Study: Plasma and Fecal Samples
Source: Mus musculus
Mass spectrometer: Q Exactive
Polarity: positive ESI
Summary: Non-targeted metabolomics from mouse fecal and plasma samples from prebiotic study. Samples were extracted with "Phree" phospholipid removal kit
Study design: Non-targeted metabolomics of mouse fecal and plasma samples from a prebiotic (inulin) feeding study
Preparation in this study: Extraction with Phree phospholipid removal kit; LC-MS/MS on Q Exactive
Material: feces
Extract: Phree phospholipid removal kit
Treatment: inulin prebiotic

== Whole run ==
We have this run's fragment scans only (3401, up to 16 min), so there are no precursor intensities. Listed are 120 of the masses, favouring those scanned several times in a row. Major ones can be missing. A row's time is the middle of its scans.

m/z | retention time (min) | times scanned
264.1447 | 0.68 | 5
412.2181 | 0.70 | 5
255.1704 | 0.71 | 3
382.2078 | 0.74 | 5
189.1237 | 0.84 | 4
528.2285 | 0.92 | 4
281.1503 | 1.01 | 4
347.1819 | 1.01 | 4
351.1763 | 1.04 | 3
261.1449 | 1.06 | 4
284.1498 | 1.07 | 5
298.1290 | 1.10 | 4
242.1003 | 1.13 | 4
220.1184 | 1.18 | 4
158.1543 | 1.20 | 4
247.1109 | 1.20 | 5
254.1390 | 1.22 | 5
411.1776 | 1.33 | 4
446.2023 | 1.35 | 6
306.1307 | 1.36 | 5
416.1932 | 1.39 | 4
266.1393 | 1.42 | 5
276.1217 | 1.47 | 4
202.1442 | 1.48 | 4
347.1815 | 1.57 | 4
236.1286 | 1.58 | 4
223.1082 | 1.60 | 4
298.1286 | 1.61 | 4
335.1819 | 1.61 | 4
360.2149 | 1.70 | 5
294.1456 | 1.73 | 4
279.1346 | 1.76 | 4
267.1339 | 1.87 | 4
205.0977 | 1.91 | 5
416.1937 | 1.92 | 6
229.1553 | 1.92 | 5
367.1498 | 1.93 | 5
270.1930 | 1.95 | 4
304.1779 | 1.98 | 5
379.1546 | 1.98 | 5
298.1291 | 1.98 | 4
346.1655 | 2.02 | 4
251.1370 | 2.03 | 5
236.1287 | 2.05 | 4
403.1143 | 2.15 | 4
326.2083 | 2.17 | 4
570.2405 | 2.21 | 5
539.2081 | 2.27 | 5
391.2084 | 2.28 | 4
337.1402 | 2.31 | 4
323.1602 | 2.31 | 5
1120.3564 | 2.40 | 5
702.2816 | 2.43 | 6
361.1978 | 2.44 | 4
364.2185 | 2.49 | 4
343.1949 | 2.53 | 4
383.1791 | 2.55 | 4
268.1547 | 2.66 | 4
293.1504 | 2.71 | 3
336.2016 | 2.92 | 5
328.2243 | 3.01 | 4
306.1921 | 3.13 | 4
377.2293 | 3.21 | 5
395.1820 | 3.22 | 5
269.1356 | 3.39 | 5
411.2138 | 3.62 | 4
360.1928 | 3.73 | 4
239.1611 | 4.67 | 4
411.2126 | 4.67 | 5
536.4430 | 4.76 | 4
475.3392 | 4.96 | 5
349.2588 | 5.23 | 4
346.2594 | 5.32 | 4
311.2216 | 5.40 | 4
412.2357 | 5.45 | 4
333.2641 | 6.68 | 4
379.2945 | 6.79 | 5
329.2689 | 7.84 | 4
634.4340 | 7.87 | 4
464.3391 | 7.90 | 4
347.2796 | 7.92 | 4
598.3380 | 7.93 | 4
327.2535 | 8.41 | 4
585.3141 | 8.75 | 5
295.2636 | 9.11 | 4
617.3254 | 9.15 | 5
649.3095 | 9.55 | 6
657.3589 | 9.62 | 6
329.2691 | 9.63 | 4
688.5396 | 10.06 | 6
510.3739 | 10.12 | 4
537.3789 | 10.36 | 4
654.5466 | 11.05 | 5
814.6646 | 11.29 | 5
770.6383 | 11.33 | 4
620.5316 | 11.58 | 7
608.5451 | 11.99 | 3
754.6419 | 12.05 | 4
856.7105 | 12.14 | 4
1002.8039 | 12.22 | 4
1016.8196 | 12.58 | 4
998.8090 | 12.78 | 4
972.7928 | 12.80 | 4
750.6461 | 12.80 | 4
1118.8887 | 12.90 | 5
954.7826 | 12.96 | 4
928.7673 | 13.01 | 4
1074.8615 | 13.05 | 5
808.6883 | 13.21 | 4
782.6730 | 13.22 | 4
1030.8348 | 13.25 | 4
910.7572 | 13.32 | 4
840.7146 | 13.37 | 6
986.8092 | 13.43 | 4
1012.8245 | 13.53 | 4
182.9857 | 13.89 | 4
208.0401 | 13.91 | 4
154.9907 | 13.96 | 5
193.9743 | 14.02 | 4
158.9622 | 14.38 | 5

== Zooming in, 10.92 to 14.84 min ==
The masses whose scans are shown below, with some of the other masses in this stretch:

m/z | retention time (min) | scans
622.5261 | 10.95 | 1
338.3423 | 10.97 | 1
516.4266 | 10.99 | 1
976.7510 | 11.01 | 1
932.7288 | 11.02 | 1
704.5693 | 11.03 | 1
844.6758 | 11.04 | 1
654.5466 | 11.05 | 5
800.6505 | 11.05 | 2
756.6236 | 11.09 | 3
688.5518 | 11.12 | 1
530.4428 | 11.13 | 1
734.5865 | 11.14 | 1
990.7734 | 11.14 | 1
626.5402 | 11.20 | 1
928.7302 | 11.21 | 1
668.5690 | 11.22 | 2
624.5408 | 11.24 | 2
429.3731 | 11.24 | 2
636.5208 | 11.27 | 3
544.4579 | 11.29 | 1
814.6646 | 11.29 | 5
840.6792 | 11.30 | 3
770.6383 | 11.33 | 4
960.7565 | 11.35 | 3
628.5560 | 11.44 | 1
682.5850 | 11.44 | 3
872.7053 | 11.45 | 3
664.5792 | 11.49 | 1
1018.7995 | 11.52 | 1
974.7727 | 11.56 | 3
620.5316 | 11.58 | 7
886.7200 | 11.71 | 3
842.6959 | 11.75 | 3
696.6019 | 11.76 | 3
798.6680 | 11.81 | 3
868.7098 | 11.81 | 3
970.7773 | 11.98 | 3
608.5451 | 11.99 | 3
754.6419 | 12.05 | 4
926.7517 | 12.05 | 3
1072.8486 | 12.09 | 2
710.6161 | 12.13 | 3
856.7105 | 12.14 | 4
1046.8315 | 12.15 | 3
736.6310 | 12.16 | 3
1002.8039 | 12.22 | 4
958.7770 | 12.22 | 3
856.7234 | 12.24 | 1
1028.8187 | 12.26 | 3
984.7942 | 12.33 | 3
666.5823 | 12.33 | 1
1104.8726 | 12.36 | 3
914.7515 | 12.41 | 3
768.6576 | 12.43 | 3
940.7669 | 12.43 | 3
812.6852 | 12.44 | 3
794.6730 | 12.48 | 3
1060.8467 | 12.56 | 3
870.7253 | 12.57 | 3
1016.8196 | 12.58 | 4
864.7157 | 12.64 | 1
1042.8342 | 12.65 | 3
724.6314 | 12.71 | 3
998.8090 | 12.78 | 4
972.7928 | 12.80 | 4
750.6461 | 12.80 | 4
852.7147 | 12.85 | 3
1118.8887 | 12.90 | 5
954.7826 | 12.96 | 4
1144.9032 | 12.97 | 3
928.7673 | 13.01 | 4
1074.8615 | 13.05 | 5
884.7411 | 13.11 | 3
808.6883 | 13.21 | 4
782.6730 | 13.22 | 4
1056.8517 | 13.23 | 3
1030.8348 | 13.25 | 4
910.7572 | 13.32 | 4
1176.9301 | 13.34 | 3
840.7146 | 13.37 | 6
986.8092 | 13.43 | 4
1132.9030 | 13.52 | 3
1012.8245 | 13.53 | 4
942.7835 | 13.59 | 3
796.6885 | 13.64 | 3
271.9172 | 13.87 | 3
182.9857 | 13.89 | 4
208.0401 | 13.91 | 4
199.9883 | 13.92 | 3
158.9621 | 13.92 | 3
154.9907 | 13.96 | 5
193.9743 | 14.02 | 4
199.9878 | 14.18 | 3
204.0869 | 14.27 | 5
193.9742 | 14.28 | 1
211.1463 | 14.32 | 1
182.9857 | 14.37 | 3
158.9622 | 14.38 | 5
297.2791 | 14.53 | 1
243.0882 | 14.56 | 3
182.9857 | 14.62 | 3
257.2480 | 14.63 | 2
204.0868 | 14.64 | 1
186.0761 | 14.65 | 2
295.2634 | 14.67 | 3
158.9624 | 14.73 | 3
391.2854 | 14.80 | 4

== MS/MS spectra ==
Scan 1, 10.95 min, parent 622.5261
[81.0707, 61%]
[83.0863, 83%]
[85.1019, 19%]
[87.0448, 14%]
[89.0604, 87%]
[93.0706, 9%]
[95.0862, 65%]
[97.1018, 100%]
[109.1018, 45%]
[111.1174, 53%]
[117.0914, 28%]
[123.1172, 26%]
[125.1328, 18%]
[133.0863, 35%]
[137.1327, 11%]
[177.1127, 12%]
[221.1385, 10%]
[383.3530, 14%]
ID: C34H72NO8+; most likely C34H68O8 as [M+NH4]+. No structure assigned.
Assigned peaks:
- 81.0707: C6H9+
- 83.0863: C6H11+
- 85.1019: C6H13+
- 87.0448: C4H7O2+
- 93.0706: C7H9+
- 95.0862: C7H11+
- 97.1018: C7H13+
- 109.1018: C8H13+
- 111.1174: C8H15+
- 117.0914: C6H13O2+
- 123.1172: C9H15+
- 125.1328: C9H17+
- 137.1327: C10H17+

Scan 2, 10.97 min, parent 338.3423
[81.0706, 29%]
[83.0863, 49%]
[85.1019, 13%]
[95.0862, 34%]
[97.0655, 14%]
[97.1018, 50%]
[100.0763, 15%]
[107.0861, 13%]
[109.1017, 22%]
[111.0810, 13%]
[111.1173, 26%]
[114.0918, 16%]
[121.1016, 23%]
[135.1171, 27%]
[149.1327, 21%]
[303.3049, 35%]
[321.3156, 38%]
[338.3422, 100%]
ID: C22H44NO+; most likely C22H43NO as [M+H]+. No structure assigned.
Assigned peaks:
- 81.0706: C6H9+
- 83.0863: C6H11+
- 85.1019: C6H13+
- 95.0862: C7H11+
- 97.0655: C6H9O+
- 97.1018: C7H13+
- 100.0763: C5H10NO+
- 107.0861: C8H11+
- 109.1017: C8H13+
- 111.0810: C7H11O+
- 111.1173: C8H15+
- 114.0918: C6H12NO+
- 121.1016: C9H13+
- 135.1171: C10H15+
- 149.1327: C11H17+
- 303.3049: C22H39+
- 321.3156: C22H41O+
- 338.3422: precursor

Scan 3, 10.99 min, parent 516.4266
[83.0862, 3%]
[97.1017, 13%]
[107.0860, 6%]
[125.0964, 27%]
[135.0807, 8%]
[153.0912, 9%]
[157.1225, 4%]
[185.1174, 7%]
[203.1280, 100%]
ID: C29H58NO6+; most likely C29H54O6 as [M+NH4]+. No structure assigned.
Assigned peaks:
- 97.1017: C7H13+
- 107.0860: C8H11+
- 125.0964: C8H13O+
- 135.0807: C9H11O+
- 153.0912: C9H13O2+
- 157.1225: C9H17O2+
- 185.1174: C10H17O3+
- 203.1280: C10H19O4+

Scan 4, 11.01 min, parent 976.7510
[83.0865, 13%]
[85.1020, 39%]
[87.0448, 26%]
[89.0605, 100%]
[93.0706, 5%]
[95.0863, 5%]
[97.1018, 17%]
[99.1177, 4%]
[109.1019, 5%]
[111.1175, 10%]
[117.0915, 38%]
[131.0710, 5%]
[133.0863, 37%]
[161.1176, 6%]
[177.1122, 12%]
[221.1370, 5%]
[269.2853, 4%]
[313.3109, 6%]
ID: By mass alone: 161.1176 C8H17O3+, 133.0863 C6H13O3+, 117.0915 C6H13O2+, 111.1175 C8H15+, 97.1018 C7H13+, 95.0863 C7H11+, 89.0605 C4H9O2+, 87.0448 C4H7O2+, 85.1020 C6H13+, 83.0865 C6H11+. Possible markers: 133.0863 (polyethylene glycol unit), 89.0605 (polyethylene glycol unit). No confident formula. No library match.

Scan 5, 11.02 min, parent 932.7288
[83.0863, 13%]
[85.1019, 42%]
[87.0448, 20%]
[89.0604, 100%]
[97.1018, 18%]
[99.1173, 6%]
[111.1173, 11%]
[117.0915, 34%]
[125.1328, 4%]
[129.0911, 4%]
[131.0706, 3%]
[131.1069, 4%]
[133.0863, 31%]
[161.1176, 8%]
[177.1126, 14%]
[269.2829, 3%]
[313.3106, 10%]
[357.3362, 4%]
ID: C48H102NO15+; most likely C48H98O15 as [M+NH4]+. No structure assigned.
Assigned peaks:
- 83.0863: C6H11+
- 85.1019: C6H13+
- 87.0448: C4H7O2+
- 89.0604: C4H9O2+
- 97.1018: C7H13+
- 99.1173: C7H15+
- 111.1173: C8H15+
- 117.0915: C6H13O2+
- 129.0911: C7H13O2+
- 133.0863: C6H13O3+
- 161.1176: C8H17O3+
- 177.1126: C8H17O4+
- 313.3106: C20H41O2+
- 357.3362: C22H45O3+

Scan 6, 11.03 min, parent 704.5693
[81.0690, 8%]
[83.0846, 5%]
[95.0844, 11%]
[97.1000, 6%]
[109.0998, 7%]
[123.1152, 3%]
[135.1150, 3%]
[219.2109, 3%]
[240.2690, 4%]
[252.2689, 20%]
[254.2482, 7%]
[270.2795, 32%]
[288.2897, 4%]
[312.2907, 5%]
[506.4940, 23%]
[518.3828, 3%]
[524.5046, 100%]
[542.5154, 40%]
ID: C39H78NO9+; most likely C39H77NO9 as [M+H]+. No structure assigned. Likely class: Sphingolipids.
Assigned peaks:
- 252.2689: C17H34N+
- 254.2482: C16H32NO+
- 270.2795: C17H36NO+
- 312.2907: C19H38NO2+
- 506.4940: C33H64NO2+
- 524.5046: C33H66NO3+
- 542.5154: C33H68NO4+

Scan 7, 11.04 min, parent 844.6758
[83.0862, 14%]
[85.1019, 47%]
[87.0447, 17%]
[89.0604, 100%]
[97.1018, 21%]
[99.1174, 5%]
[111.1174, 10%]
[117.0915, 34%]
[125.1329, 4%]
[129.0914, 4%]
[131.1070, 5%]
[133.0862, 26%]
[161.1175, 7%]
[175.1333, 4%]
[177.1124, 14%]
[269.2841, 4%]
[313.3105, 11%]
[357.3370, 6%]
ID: C44H94NO13+; most likely C44H90O13 as [M+NH4]+. No structure assigned.
Candidates for C44H90O13 [M+NH4]+, with the chance of each:
- CCCCCCCCCCCCCCOCC(C)OCC(C)OCC(C)OCC(C)OCC(C)OCC(C)OCCOCCOCCOCCOCCOCCO (11%)
- none of these (89%)
Assigned peaks:
- 83.0862: C6H11+
- 85.1019: C6H13+
- 87.0447: C4H7O2+
- 97.1018: C7H13+
- 99.1174: C7H15+
- 111.1174: C8H15+
- 117.0915: C6H13O2+
- 125.1329: C9H17+
- 131.1070: C7H15O2+
- 161.1175: C8H17O3+
- 313.3105: C20H41O2+
- 357.3370: C22H45O3+

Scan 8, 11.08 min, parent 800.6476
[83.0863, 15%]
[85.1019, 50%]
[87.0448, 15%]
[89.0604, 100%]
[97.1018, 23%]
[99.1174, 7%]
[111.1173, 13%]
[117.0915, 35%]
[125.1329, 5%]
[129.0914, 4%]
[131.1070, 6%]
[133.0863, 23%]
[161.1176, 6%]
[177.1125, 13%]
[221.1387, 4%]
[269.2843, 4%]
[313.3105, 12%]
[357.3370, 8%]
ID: C42H90NO12+; most likely C42H86O12 as [M+NH4]+. No structure assigned.
Candidates for C42H86O12 [M+NH4]+, with the chance of each:
- CCCCCCCCCCCCCCOCC(C)OCC(C)OCC(C)OCC(C)OCC(C)OCC(C)OCCOCCOCCOCCOCCO (25%)
- none of these (75%)
Assigned peaks:
- 83.0863: C6H11+
- 85.1019: C6H13+
- 87.0448: C4H7O2+
- 97.1018: C7H13+
- 99.1174: C7H15+
- 111.1173: C8H15+
- 117.0915: C6H13O2+
- 125.1329: C9H17+
- 131.1070: C7H15O2+
- 161.1176: C8H17O3+
- 269.2843: C18H37O+
- 313.3105: C20H41O2+
- 357.3370: C22H45O3+

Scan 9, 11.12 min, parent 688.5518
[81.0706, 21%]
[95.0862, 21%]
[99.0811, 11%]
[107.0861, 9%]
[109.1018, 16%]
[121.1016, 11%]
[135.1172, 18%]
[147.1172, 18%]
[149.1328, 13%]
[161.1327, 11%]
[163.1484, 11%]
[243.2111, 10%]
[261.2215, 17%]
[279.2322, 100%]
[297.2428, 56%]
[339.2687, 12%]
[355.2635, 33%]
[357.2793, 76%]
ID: Best ion formula, uncertain: C42H74NO6+.
Assigned peaks:
- 81.0706: C6H9+
- 95.0862: C7H11+
- 99.0811: C6H11O+
- 107.0861: C8H11+
- 109.1018: C8H13+
- 121.1016: C9H13+
- 135.1172: C10H15+
- 147.1172: C11H15+
- 149.1328: C11H17+
- 161.1327: C12H17+
- 163.1484: C12H19+
- 243.2111: C18H27+
- 261.2215: C18H29O+
- 279.2322: C18H31O2+
- 297.2428: C18H33O3+
- 339.2687: C24H35O+
- 355.2635: C24H35O2+
- 357.2793: C24H37O2+

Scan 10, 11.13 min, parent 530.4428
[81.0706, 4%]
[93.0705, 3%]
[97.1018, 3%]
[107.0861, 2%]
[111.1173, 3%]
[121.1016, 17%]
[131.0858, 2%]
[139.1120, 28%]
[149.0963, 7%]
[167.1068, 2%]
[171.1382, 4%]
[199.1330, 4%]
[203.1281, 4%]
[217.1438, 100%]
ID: C30H60NO6+; most likely C30H56O6 as [M+NH4]+. No structure assigned. Likely class: Fatty Acyls.
Assigned peaks:
- 121.1016: C9H13+
- 139.1120: C9H15O+
- 149.0963: C10H13O+
- 199.1330: C11H19O3+
- 203.1281: C10H19O4+
- 217.1438: C11H21O4+

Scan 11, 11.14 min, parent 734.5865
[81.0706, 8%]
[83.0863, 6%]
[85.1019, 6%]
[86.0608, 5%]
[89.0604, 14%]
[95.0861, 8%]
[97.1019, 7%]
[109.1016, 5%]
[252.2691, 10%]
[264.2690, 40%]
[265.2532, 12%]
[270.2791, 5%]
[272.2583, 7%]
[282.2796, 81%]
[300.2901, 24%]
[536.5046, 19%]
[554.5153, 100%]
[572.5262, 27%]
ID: By mass alone: 109.1016 C8H13+, 97.1019 C7H13+, 95.0861 C7H11+, 89.0604 C4H9O2+, 86.0608 C4H8NO+, 85.1019 C6H13+, 83.0863 C6H11+, 81.0706 C6H9+. Candidate ion formulas, none certain: C44H81NO5P+, score 0.20. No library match.

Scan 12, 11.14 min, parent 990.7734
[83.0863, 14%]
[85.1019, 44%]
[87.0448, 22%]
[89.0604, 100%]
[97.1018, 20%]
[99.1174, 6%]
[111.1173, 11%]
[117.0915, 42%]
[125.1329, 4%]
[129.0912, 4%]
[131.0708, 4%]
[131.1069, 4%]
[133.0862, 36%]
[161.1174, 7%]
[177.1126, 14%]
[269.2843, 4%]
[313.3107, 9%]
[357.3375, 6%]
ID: By mass alone: 133.0862 C6H13O3+, 117.0915 C6H13O2+, 111.1173 C8H15+, 99.1174 C7H15+, 97.1018 C7H13+, 89.0604 C4H9O2+, 87.0448 C4H7O2+, 85.1019 C6H13+, 83.0863 C6H11+. Possible markers: 133.0862 (polyethylene glycol unit), 89.0604 (polyethylene glycol unit). No confident formula. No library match.

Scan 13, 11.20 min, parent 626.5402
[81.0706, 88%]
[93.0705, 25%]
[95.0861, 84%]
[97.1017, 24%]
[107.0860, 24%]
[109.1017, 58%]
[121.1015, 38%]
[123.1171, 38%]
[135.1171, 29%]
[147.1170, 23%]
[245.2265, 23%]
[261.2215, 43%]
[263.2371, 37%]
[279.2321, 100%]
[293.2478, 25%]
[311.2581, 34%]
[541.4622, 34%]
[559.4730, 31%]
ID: C37H72NO6+; most likely C37H68O6 as [M+NH4]+. No structure assigned.
Assigned peaks:
- 81.0706: C6H9+
- 93.0705: C7H9+
- 95.0861: C7H11+
- 97.1017: C7H13+
- 107.0860: C8H11+
- 109.1017: C8H13+
- 121.1015: C9H13+
- 123.1171: C9H15+
- 135.1171: C10H15+
- 147.1170: C11H15+
- 245.2265: C18H29+
- 261.2215: C18H29O+
- 263.2371: C18H31O+
- 279.2321: C18H31O2+
- 293.2478: C19H33O2+
- 311.2581: C19H35O3+
- 541.4622: C36H61O3+
- 559.4730: C36H63O4+

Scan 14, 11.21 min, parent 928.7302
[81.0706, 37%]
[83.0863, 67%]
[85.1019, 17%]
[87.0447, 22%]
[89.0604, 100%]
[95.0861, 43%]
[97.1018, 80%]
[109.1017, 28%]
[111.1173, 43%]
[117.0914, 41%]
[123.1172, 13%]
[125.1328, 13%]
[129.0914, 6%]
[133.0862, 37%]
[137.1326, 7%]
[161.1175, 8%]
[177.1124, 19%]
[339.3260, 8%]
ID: By mass alone: 137.1326 C10H17+, 133.0862 C6H13O3+, 129.0914 C7H13O2+, 125.1328 C9H17+, 123.1172 C9H15+, 117.0914 C6H13O2+, 111.1173 C8H15+, 109.1017 C8H13+, 97.1018 C7H13+, 95.0861 C7H11+, 89.0604 C4H9O2+, 87.0447 C4H7O2+, 85.1019 C6H13+, 83.0863 C6H11+, 81.0706 C6H9+. Possible markers: 133.0862 (polyethylene glycol unit), 89.0604 (polyethylene glycol unit). No confident formula. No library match.

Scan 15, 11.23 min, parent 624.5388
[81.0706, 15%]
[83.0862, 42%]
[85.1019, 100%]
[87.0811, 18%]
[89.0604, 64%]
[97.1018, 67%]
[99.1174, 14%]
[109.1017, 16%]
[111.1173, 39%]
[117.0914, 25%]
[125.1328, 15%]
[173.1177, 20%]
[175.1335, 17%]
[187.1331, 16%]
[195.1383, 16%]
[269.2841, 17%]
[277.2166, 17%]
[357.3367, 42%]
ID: Best ion formula, uncertain: C34H74NO8+. This scan alone may not settle the call.
Assigned peaks:
- 81.0706: C6H9+
- 83.0862: C6H11+
- 85.1019: C6H13+
- 87.0811: C5H11O+
- 97.1018: C7H13+
- 99.1174: C7H15+
- 109.1017: C8H13+
- 111.1173: C8H15+
- 117.0914: C6H13O2+
- 125.1328: C9H17+
- 173.1177: C9H17O3+
- 175.1335: C9H19O3+
- 187.1331: C10H19O3+
- 195.1383: C12H19O2+
- 269.2841: C18H37O+
- 277.2166: C18H29O2+

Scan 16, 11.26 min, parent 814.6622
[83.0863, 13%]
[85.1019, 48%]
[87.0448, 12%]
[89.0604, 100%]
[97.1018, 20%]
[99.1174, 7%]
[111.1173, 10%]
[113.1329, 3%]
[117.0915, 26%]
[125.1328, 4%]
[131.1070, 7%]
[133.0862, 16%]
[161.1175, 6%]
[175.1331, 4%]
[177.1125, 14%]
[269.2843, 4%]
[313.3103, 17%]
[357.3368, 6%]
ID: Tentatively CCCCCCCCCCCCCCCCCCOCCOCCOCCCCCOCCOCCOCCOCCOCCOCCOCCOCCO or a related isomer (C43H88O12, [M+NH4]+).
Assigned peaks:
- 83.0863: C6H11+
- 85.1019: C6H13+
- 87.0448: C4H7O2+
- 97.1018: C7H13+
- 99.1174: C7H15+
- 111.1173: C8H15+
- 117.0915: C6H13O2+
- 125.1328: C9H17+
- 131.1070: C7H15O2+
- 161.1175: C8H17O3+
- 175.1331: C9H19O3+
- 269.2843: C18H37O+
- 313.3103: C20H41O2+
- 357.3368: C22H45O3+

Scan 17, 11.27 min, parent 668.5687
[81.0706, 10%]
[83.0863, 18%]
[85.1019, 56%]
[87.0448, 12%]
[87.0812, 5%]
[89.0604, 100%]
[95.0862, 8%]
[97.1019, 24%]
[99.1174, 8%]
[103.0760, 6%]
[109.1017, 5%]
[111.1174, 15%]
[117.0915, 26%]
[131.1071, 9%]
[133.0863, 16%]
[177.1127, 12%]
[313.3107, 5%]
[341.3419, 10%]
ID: Best ion formula, uncertain: C36H78NO9+.
Candidates for C36H74O9 [M+NH4]+, with the chance of each:
- CCCCCCCCCCCCCCCCOCCOCCOCCOCCOCCOCCOCCOCCOCCCC (11%)
- none of these (89%)
Assigned peaks:
- 81.0706: C6H9+
- 83.0863: C6H11+
- 85.1019: C6H13+
- 87.0448: C4H7O2+
- 87.0812: C5H11O+
- 95.0862: C7H11+
- 97.1019: C7H13+
- 99.1174: C7H15+
- 103.0760: C5H11O2+
- 109.1017: C8H13+
- 111.1174: C8H15+
- 117.0915: C6H13O2+
- 131.1071: C7H15O2+
- 313.3107: C20H41O2+
- 341.3419: C22H45O2+

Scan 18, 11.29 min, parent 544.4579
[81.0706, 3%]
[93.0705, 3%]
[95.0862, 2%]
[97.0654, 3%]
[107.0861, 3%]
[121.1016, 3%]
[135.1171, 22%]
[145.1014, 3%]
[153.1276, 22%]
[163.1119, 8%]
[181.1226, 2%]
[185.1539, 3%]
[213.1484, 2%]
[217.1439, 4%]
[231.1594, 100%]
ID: C31H62NO6+; most likely C31H58O6 as [M+NH4]+. No structure assigned.
Assigned peaks:
- 135.1171: C10H15+
- 153.1276: C10H17O+
- 163.1119: C11H15O+
- 231.1594: C12H23O4+

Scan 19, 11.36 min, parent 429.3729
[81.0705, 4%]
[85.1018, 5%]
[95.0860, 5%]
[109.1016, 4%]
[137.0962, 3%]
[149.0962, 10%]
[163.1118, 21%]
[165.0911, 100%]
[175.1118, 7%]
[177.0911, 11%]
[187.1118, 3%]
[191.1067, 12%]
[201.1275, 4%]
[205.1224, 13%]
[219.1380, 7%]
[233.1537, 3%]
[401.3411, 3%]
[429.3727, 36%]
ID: The ion is C29H49O2+.
Assigned peaks:
- 81.0705: C6H9+
- 85.1018: C6H13+
- 95.0860: C7H11+
- 149.0962: C10H13O+
- 163.1118: C11H15O+
- 165.0911: C10H13O2+
- 175.1118: C12H15O+
- 177.0911: C11H13O2+
- 191.1067: C12H15O2+
- 201.1275: C14H17O+
- 205.1224: C13H17O2+
- 219.1380: C14H19O2+
- 429.3727: precursor

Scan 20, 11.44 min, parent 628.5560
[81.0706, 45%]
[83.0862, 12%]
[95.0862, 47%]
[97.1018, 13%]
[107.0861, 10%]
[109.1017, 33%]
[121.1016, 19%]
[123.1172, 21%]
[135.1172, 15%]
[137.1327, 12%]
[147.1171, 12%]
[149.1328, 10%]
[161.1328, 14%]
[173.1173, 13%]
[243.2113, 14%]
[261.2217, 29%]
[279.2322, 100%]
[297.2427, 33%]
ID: By mass alone: 161.1328 C12H17+, 149.1328 C11H17+, 147.1171 C11H15+, 137.1327 C10H17+, 135.1172 C10H15+, 123.1172 C9H15+, 121.1016 C9H13+, 109.1017 C8H13+, 107.0861 C8H11+, 97.1018 C7H13+, 95.0862 C7H11+, 83.0862 C6H11+, 81.0706 C6H9+. No confident formula. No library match.

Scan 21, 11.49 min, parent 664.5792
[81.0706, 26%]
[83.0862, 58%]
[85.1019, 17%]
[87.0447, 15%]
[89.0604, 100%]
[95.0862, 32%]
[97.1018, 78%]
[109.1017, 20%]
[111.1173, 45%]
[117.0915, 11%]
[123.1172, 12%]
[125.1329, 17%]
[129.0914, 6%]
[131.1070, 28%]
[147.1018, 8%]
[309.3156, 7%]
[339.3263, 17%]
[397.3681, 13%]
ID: By mass alone: 131.1070 C7H15O2+, 129.0914 C7H13O2+, 125.1329 C9H17+, 123.1172 C9H15+, 117.0915 C6H13O2+, 111.1173 C8H15+, 109.1017 C8H13+, 97.1018 C7H13+, 95.0862 C7H11+, 89.0604 C4H9O2+, 87.0447 C4H7O2+, 85.1019 C6H13+, 83.0862 C6H11+, 81.0706 C6H9+. Possible markers: 89.0604 (polyethylene glycol unit). Candidate ion formulas, none certain: C41H79NO3P+, score 0.12. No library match.

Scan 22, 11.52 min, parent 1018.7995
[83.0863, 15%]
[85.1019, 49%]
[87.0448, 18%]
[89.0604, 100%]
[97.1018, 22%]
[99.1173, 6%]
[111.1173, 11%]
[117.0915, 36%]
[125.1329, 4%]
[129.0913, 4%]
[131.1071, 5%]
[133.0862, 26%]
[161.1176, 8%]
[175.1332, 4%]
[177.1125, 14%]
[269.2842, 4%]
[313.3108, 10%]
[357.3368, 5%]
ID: C53H112NO16+; most likely C53H108O16 as [M+NH4]+. No structure assigned.
Assigned peaks:
- 83.0863: C6H11+
- 85.1019: C6H13+
- 87.0448: C4H7O2+
- 89.0604: C4H9O2+
- 97.1018: C7H13+
- 99.1173: C7H15+
- 111.1173: C8H15+
- 117.0915: C6H13O2+
- 129.0913: C7H13O2+
- 131.1071: C7H15O2+
- 133.0862: C6H13O3+
- 161.1176: C8H17O3+
- 175.1332: C9H19O3+
- 177.1125: C8H17O4+
- 313.3108: C20H41O2+
- 357.3368: C22H45O3+

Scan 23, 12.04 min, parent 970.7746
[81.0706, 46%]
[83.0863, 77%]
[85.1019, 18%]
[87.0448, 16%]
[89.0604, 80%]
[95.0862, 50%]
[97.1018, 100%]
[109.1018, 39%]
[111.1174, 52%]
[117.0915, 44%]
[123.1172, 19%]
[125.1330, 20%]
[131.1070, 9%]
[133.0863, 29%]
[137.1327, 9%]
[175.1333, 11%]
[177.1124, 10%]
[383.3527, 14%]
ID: By mass alone: 137.1327 C10H17+, 133.0863 C6H13O3+, 131.1070 C7H15O2+, 125.1330 C9H17+, 123.1172 C9H15+, 117.0915 C6H13O2+, 111.1174 C8H15+, 109.1018 C8H13+, 97.1018 C7H13+, 95.0862 C7H11+, 89.0604 C4H9O2+, 87.0448 C4H7O2+, 85.1019 C6H13+, 83.0863 C6H11+, 81.0706 C6H9+. Possible markers: 133.0863 (polyethylene glycol unit), 89.0604 (polyethylene glycol unit). No confident formula. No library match.

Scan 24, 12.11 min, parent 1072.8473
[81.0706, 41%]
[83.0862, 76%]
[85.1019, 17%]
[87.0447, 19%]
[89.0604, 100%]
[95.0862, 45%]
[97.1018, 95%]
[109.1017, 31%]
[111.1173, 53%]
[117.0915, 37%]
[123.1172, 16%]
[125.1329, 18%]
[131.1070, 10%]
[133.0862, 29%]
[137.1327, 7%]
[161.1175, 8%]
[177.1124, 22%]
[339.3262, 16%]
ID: By mass alone: 137.1327 C10H17+, 133.0862 C6H13O3+, 131.1070 C7H15O2+, 125.1329 C9H17+, 123.1172 C9H15+, 117.0915 C6H13O2+, 111.1173 C8H15+, 109.1017 C8H13+, 97.1018 C7H13+, 95.0862 C7H11+, 89.0604 C4H9O2+, 87.0447 C4H7O2+, 85.1019 C6H13+, 83.0862 C6H11+, 81.0706 C6H9+. Possible markers: 133.0862 (polyethylene glycol unit), 89.0604 (polyethylene glycol unit). No confident formula. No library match.

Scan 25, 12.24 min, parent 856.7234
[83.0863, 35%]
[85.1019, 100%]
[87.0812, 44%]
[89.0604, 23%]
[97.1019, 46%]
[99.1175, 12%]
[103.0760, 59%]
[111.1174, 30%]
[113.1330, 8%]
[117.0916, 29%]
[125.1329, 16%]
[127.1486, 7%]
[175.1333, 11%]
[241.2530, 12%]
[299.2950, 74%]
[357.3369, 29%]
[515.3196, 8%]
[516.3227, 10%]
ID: By mass alone: 127.1486 C9H19+, 125.1329 C9H17+, 117.0916 C6H13O2+, 113.1330 C8H17+, 111.1174 C8H15+, 103.0760 C5H11O2+, 99.1175 C7H15+, 97.1019 C7H13+, 89.0604 C4H9O2+, 87.0812 C5H11O+, 85.1019 C6H13+, 83.0863 C6H11+. Possible markers: 89.0604 (polyethylene glycol unit). No confident formula. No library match.

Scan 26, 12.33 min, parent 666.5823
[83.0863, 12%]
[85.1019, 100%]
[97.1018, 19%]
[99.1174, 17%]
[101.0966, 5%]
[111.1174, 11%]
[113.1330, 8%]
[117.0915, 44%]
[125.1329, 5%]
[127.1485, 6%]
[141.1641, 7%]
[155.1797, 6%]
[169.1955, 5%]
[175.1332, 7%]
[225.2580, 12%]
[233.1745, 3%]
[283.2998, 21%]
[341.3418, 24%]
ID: Candidate ion formulas, none certain: C44H76NO3+, score 0.79. If C44H76NO3+: fragment formulas: 341.3418 C22H45O2+, 283.2998 C19H39O+, 225.2580 C16H33+, 175.1332 C9H19O3+, 169.1955 C12H25+, 155.1797 C11H23+, 141.1641 C10H21+, 127.1485 C9H19+, 125.1329 C9H17+, 117.0915 C6H13O2+, 113.1330 C8H17+, 111.1174 C8H15+, 101.0966 C6H13O+, 99.1174 C7H15+, 97.1018 C7H13+, 85.1019 C6H13+, 83.0863 C6H11+. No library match.

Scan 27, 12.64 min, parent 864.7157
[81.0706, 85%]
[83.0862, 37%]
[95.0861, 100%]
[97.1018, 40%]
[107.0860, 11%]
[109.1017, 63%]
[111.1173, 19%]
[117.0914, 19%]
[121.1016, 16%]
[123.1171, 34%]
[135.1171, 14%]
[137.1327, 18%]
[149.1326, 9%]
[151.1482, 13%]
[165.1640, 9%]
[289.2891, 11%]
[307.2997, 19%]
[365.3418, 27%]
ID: By mass alone: 165.1640 C12H21+, 151.1482 C11H19+, 149.1326 C11H17+, 137.1327 C10H17+, 135.1171 C10H15+, 123.1171 C9H15+, 121.1016 C9H13+, 117.0914 C6H13O2+, 111.1173 C8H15+, 109.1017 C8H13+, 107.0860 C8H11+, 97.1018 C7H13+, 95.0861 C7H11+, 83.0862 C6H11+, 81.0706 C6H9+. No confident formula. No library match.

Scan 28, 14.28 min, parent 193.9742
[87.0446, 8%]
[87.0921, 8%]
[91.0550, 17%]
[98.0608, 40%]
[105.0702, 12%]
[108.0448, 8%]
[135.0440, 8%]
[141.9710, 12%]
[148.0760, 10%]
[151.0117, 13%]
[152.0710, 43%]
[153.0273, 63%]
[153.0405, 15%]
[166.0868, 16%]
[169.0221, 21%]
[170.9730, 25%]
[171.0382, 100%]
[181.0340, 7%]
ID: No confident formula. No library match.

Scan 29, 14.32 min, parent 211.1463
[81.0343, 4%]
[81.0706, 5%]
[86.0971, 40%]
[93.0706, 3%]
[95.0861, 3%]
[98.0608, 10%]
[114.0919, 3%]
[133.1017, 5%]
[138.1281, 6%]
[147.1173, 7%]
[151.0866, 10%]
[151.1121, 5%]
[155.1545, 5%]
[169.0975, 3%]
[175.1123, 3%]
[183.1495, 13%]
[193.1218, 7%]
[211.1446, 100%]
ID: C11H19N2O2+; most likely C11H18N2O2 as [M+H]+. No structure assigned. Likely class: Carboxylic acids and derivatives.
Assigned peaks:
- 81.0343: C5H5O+
- 81.0706: C6H9+
- 86.0971: C5H12N+
- 93.0706: C7H9+
- 95.0861: C7H11+
- 98.0608: C5H8NO+
- 114.0919: C6H12NO+
- 133.1017: C10H13+
- 138.1281: C9H16N+
- 151.0866: C8H11N2O+
- 151.1121: C10H15O+
- 155.1545: C9H19N2+
- 169.0975: C8H13N2O2+
- 183.1495: C10H19N2O+
- 211.1446: precursor

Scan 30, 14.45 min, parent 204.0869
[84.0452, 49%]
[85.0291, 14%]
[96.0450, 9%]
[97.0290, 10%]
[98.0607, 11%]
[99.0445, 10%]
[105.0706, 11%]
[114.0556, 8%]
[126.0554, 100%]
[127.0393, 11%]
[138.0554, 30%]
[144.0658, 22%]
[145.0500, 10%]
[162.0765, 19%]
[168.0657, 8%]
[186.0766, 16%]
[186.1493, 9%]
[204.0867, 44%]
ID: [M+H-H2O]+ of C8H15NO6; probably N-acetylglucosamine, CC(=O)NC1C(O)OC(CO)C(O)C1O or a near isomer.
Candidates for C8H15NO6 [M+H-H2O]+, with the chance of each:
- N-acetylglucosamine, CC(=O)NC1C(O)OC(CO)C(O)C1O (24%)
- N-Acetyl-D-Mannosamine, CC(=O)NC(C=O)C(O)C(O)C(O)CO (5%)
- none of these (71%)
Assigned peaks:
- 84.0452: C4H6NO+
- 85.0291: C4H5O2+
- 96.0450: C5H6NO+
- 97.0290: C5H5O2+
- 98.0607: C5H8NO+
- 99.0445: C5H7O2+
- 114.0556: C5H8NO2+
- 126.0554: C6H8NO2+
- 127.0393: C6H7O3+
- 138.0554: C7H8NO2+
- 144.0658: C6H10NO3+
- 145.0500: C6H9O4+
- 162.0765: C6H12NO4+
- 168.0657: C8H10NO3+
- 186.0766: C8H12NO4+
- 204.0867: precursor

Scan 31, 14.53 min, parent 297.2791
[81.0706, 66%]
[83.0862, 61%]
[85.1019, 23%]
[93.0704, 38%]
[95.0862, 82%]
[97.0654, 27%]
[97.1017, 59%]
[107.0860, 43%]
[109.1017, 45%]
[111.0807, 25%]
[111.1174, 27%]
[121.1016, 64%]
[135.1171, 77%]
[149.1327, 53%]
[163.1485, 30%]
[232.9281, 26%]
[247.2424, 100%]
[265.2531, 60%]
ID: C19H37O2+; most likely C19H36O2 as [M+H]+. No structure assigned. Likely class: Fatty Acyls.
Assigned peaks:
- 81.0706: C6H9+
- 83.0862: C6H11+
- 85.1019: C6H13+
- 93.0704: C7H9+
- 95.0862: C7H11+
- 97.0654: C6H9O+
- 97.1017: C7H13+
- 107.0860: C8H11+
- 109.1017: C8H13+
- 111.0807: C7H11O+
- 111.1174: C8H15+
- 121.1016: C9H13+
- 135.1171: C10H15+
- 149.1327: C11H17+
- 163.1485: C12H19+
- 247.2424: C18H31+
- 265.2531: C18H33O+

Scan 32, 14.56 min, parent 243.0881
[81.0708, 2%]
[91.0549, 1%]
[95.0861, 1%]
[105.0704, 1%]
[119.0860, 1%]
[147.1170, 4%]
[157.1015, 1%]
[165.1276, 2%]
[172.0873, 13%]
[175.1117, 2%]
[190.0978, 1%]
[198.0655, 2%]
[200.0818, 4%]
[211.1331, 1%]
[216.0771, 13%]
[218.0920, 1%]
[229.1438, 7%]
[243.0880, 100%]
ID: [M+H]+ of C12H10N4O2: lumichrome, Cc1cc2nc3[nH]c(=O)[nH]c(=O)c3nc2cc1C, or an isomer much like it.
Candidates for C12H10N4O2 [M+H]+, with the chance of each:
- lumichrome, Cc1cc2nc3[nH]c(=O)[nH]c(=O)c3nc2cc1C (43%)
- 8,9-dimethyl-1H-pyrimido[5,4-c]cinnoline-2,4-dione, Cc1cc2nnc3c(=O)[nH]c(=O)[nH]c3c2cc1C (3%)
- none of these (54%)
Assigned peaks:
- 91.0549: C7H7+
- 105.0704: C8H9+
- 119.0860: C9H11+
- 172.0873: C10H10N3+
- 200.0818: C11H10N3O+
- 216.0771: C11H10N3O2+
- 243.0880: precursor

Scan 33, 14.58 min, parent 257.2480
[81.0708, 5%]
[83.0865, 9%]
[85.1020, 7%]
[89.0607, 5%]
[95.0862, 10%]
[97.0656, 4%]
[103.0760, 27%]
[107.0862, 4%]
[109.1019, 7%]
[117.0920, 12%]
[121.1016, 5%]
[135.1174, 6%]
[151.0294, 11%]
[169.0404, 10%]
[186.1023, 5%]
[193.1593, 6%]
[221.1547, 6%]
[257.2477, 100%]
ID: C16H33O2+; most likely C16H32O2 as [M+H]+. No structure assigned.
Candidates for C16H32O2 [M+H]+, with the chance of each:
- Methyl pentadecanoate, CCCCCCCCCCCCCCC(=O)OC (46%)
- none of these (54%)
Assigned peaks:
- 81.0708: C6H9+
- 83.0865: C6H11+
- 85.1020: C6H13+
- 95.0862: C7H11+
- 97.0656: C6H9O+
- 103.0760: C5H11O2+
- 107.0862: C8H11+
- 109.1019: C8H13+
- 117.0920: C6H13O2+
- 121.1016: C9H13+
- 135.1174: C10H15+
- 257.2477: precursor

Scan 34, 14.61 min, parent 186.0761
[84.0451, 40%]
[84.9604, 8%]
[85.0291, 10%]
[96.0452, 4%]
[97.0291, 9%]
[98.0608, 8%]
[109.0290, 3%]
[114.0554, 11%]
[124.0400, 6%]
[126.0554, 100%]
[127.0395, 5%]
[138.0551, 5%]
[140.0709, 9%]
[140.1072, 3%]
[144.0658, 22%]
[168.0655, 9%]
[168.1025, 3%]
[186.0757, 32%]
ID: The ion is C8H12NO4+.
Assigned peaks:
- 84.0451: C4H6NO+
- 85.0291: C4H5O2+
- 97.0291: C5H5O2+
- 98.0608: C5H8NO+
- 114.0554: C5H8NO2+
- 124.0400: C6H6NO2+
- 126.0554: C6H8NO2+
- 127.0395: C6H7O3+
- 138.0551: C7H8NO2+
- 140.0709: C7H10NO2+
- 144.0658: C6H10NO3+
- 168.0655: C8H10NO3+
- 186.0757: precursor

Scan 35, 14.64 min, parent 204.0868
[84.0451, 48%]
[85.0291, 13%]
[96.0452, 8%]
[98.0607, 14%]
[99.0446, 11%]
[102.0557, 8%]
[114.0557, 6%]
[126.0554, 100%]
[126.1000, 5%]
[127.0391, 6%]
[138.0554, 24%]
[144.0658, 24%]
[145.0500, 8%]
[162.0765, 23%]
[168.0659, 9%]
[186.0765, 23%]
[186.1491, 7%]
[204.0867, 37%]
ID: The ion is C8H14NO5+.
Assigned peaks:
- 84.0451: C4H6NO+
- 85.0291: C4H5O2+
- 96.0452: C5H6NO+
- 98.0607: C5H8NO+
- 99.0446: C5H7O2+
- 102.0557: C4H8NO2+
- 114.0557: C5H8NO2+
- 126.0554: C6H8NO2+
- 127.0391: C6H7O3+
- 138.0554: C7H8NO2+
- 144.0658: C6H10NO3+
- 145.0500: C6H9O4+
- 162.0765: C6H12NO4+
- 168.0659: C8H10NO3+
- 186.0765: C8H12NO4+
- 204.0867: precursor

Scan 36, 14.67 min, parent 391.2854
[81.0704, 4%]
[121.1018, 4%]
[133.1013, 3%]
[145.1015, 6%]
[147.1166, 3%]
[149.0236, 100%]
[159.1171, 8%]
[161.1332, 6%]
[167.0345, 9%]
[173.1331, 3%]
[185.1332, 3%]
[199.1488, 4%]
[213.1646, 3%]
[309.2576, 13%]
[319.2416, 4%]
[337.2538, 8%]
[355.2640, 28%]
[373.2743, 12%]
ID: The ion is C24H39O4+.
Assigned peaks:
- 145.1015: C11H13+
- 149.0236: C8H5O3+
- 159.1171: C12H15+
- 161.1332: C12H17+
- 167.0345: C8H7O4+
- 199.1488: C15H19+
- 309.2576: C23H33+
- 319.2416: C24H31+
- 337.2538: C24H33O+
- 355.2640: C24H35O2+
- 373.2743: C24H37O3+

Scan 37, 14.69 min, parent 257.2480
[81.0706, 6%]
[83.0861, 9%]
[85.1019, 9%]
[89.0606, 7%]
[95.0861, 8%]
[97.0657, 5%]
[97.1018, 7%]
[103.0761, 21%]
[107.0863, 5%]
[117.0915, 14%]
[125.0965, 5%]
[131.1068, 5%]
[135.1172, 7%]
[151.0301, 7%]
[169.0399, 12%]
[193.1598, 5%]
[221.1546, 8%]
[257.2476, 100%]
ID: Tentatively Methyl pentadecanoate, CCCCCCCCCCCCCCC(=O)OC or a related isomer (C16H32O2, [M+H]+).
Assigned peaks:
- 81.0706: C6H9+
- 83.0861: C6H11+
- 85.1019: C6H13+
- 95.0861: C7H11+
- 97.0657: C6H9O+
- 97.1018: C7H13+
- 103.0761: C5H11O2+
- 107.0863: C8H11+
- 117.0915: C6H13O2+
- 125.0965: C8H13O+
- 131.1068: C7H15O2+
- 135.1172: C10H15+
- 257.2476: precursor

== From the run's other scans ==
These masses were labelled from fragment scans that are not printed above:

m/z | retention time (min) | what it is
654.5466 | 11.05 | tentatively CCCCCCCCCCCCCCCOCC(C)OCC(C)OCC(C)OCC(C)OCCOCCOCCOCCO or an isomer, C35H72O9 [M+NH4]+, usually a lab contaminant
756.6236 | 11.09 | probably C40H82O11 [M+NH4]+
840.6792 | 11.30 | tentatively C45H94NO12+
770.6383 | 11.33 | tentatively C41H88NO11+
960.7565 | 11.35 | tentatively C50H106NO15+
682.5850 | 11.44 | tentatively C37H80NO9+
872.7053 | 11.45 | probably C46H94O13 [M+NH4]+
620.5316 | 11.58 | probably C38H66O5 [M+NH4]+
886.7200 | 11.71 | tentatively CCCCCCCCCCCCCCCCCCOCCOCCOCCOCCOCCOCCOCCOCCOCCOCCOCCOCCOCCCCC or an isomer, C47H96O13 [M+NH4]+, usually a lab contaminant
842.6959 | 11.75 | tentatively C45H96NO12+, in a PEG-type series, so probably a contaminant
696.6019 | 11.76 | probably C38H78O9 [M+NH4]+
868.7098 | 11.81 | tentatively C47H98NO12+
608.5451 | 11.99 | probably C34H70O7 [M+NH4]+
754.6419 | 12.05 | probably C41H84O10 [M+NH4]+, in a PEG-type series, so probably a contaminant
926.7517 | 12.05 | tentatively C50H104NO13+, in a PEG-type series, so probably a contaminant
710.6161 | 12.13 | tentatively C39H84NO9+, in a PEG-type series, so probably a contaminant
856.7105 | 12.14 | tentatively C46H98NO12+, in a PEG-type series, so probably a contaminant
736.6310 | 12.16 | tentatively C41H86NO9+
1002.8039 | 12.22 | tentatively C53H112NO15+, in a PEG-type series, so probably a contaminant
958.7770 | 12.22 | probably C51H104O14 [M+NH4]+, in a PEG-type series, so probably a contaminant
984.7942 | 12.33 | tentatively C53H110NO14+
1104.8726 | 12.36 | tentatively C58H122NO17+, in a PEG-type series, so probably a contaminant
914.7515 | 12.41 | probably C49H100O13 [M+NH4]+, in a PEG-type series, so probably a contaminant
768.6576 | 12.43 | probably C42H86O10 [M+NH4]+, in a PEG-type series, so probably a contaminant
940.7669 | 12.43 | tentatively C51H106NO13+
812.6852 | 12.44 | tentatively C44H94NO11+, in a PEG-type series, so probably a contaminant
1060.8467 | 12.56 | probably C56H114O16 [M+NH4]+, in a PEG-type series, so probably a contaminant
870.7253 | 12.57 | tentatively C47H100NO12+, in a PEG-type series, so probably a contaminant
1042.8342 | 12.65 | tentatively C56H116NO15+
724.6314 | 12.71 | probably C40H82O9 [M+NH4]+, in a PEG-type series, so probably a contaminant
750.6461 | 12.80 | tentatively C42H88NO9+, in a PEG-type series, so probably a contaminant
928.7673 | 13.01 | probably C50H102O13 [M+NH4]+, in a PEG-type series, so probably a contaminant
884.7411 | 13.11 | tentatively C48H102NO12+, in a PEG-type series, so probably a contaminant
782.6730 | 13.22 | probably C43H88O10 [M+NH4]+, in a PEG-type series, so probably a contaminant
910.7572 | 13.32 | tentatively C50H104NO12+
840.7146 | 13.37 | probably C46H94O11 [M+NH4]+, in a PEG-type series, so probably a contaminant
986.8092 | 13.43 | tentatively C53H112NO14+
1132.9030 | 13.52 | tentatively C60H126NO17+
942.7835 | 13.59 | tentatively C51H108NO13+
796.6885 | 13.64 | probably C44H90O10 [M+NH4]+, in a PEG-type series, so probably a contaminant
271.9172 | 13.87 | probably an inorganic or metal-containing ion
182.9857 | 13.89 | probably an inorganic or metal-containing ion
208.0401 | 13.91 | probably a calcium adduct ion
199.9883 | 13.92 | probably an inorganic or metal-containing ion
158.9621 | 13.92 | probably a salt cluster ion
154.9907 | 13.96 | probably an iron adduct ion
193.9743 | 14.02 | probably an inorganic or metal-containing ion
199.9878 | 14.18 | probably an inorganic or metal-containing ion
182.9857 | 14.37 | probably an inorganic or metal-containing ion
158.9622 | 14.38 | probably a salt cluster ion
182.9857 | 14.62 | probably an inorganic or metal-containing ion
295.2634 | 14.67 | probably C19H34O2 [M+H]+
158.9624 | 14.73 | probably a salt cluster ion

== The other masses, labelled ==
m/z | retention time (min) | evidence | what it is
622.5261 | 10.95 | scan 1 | probably C34H68O8 [M+NH4]+
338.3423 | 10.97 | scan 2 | probably C22H43NO [M+H]+
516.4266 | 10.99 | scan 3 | probably C29H54O6 [M+NH4]+
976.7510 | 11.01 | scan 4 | unassigned
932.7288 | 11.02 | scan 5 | probably C48H98O15 [M+NH4]+
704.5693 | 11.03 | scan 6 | probably C39H77NO9 [M+H]+
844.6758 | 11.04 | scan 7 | probably C44H90O13 [M+NH4]+
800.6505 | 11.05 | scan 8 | probably C42H86O12 [M+NH4]+
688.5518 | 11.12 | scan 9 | tentatively C42H74NO6+
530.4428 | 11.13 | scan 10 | probably C30H56O6 [M+NH4]+
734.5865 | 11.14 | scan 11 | unassigned
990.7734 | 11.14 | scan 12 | unassigned
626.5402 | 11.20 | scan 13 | probably C37H68O6 [M+NH4]+
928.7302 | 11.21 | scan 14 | unassigned
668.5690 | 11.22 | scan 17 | tentatively C36H78NO9+
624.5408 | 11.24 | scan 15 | tentatively C34H74NO8+
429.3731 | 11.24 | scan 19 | C29H49O2+
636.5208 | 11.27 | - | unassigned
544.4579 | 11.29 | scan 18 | probably C31H58O6 [M+NH4]+
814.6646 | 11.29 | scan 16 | tentatively CCCCCCCCCCCCCCCCCCOCCOCCOCCCCCOCCOCCOCCOCCOCCOCCOCCOCCO or an isomer, C43H88O12 [M+NH4]+, usually a lab contaminant
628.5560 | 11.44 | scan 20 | unassigned
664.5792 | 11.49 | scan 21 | unassigned
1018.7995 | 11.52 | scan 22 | probably C53H108O16 [M+NH4]+, in a PEG-type series, so probably a contaminant
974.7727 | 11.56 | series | probably an ethoxylated polymer, one of a series with steps of C2H4O
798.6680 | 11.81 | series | probably an ethoxylated polymer, one of a series with steps of C2H4O
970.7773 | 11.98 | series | probably an ethoxylated polymer, one of a series with steps of C2H4O
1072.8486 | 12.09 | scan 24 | unassigned
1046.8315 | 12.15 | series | probably an ethoxylated polymer, one of a series with steps of C2H4O
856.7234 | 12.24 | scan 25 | unassigned
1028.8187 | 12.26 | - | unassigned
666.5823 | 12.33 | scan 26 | unassigned
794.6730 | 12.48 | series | probably an ethoxylated polymer, one of a series with steps of C2H4O
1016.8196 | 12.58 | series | probably an ethoxylated polymer, one of a series with steps of C2H4O
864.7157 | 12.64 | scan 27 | unassigned
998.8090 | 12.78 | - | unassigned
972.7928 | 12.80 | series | probably an ethoxylated polymer, one of a series with steps of C2H4O
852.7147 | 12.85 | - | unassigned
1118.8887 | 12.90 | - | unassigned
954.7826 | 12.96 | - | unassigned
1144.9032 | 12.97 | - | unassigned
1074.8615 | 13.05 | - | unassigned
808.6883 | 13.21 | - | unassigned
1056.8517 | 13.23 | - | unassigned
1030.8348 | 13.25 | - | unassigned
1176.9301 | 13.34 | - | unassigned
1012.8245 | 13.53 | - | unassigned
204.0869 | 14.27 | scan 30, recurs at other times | likely N-acetylglucosamine or an isomer, C8H15NO6 [M+H-H2O]+ (perhaps background, or a peak's tail)
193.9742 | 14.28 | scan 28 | unassigned
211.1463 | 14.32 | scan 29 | probably C11H18N2O2 [M+H]+
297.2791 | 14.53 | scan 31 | probably C19H36O2 [M+H]+
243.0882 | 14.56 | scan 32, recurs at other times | lumichrome or an isomer, C12H10N4O2 [M+H]+ (perhaps background, or a peak's tail)
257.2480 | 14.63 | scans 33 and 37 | tentatively Methyl pentadecanoate or an isomer, C16H32O2 [M+H]+
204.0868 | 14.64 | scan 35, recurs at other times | C8H14NO5+ (perhaps background, or a peak's tail)
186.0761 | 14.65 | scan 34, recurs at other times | C8H12NO4+ (perhaps background, or a peak's tail)
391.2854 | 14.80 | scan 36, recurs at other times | C24H39O4+ (perhaps background, or a peak's tail)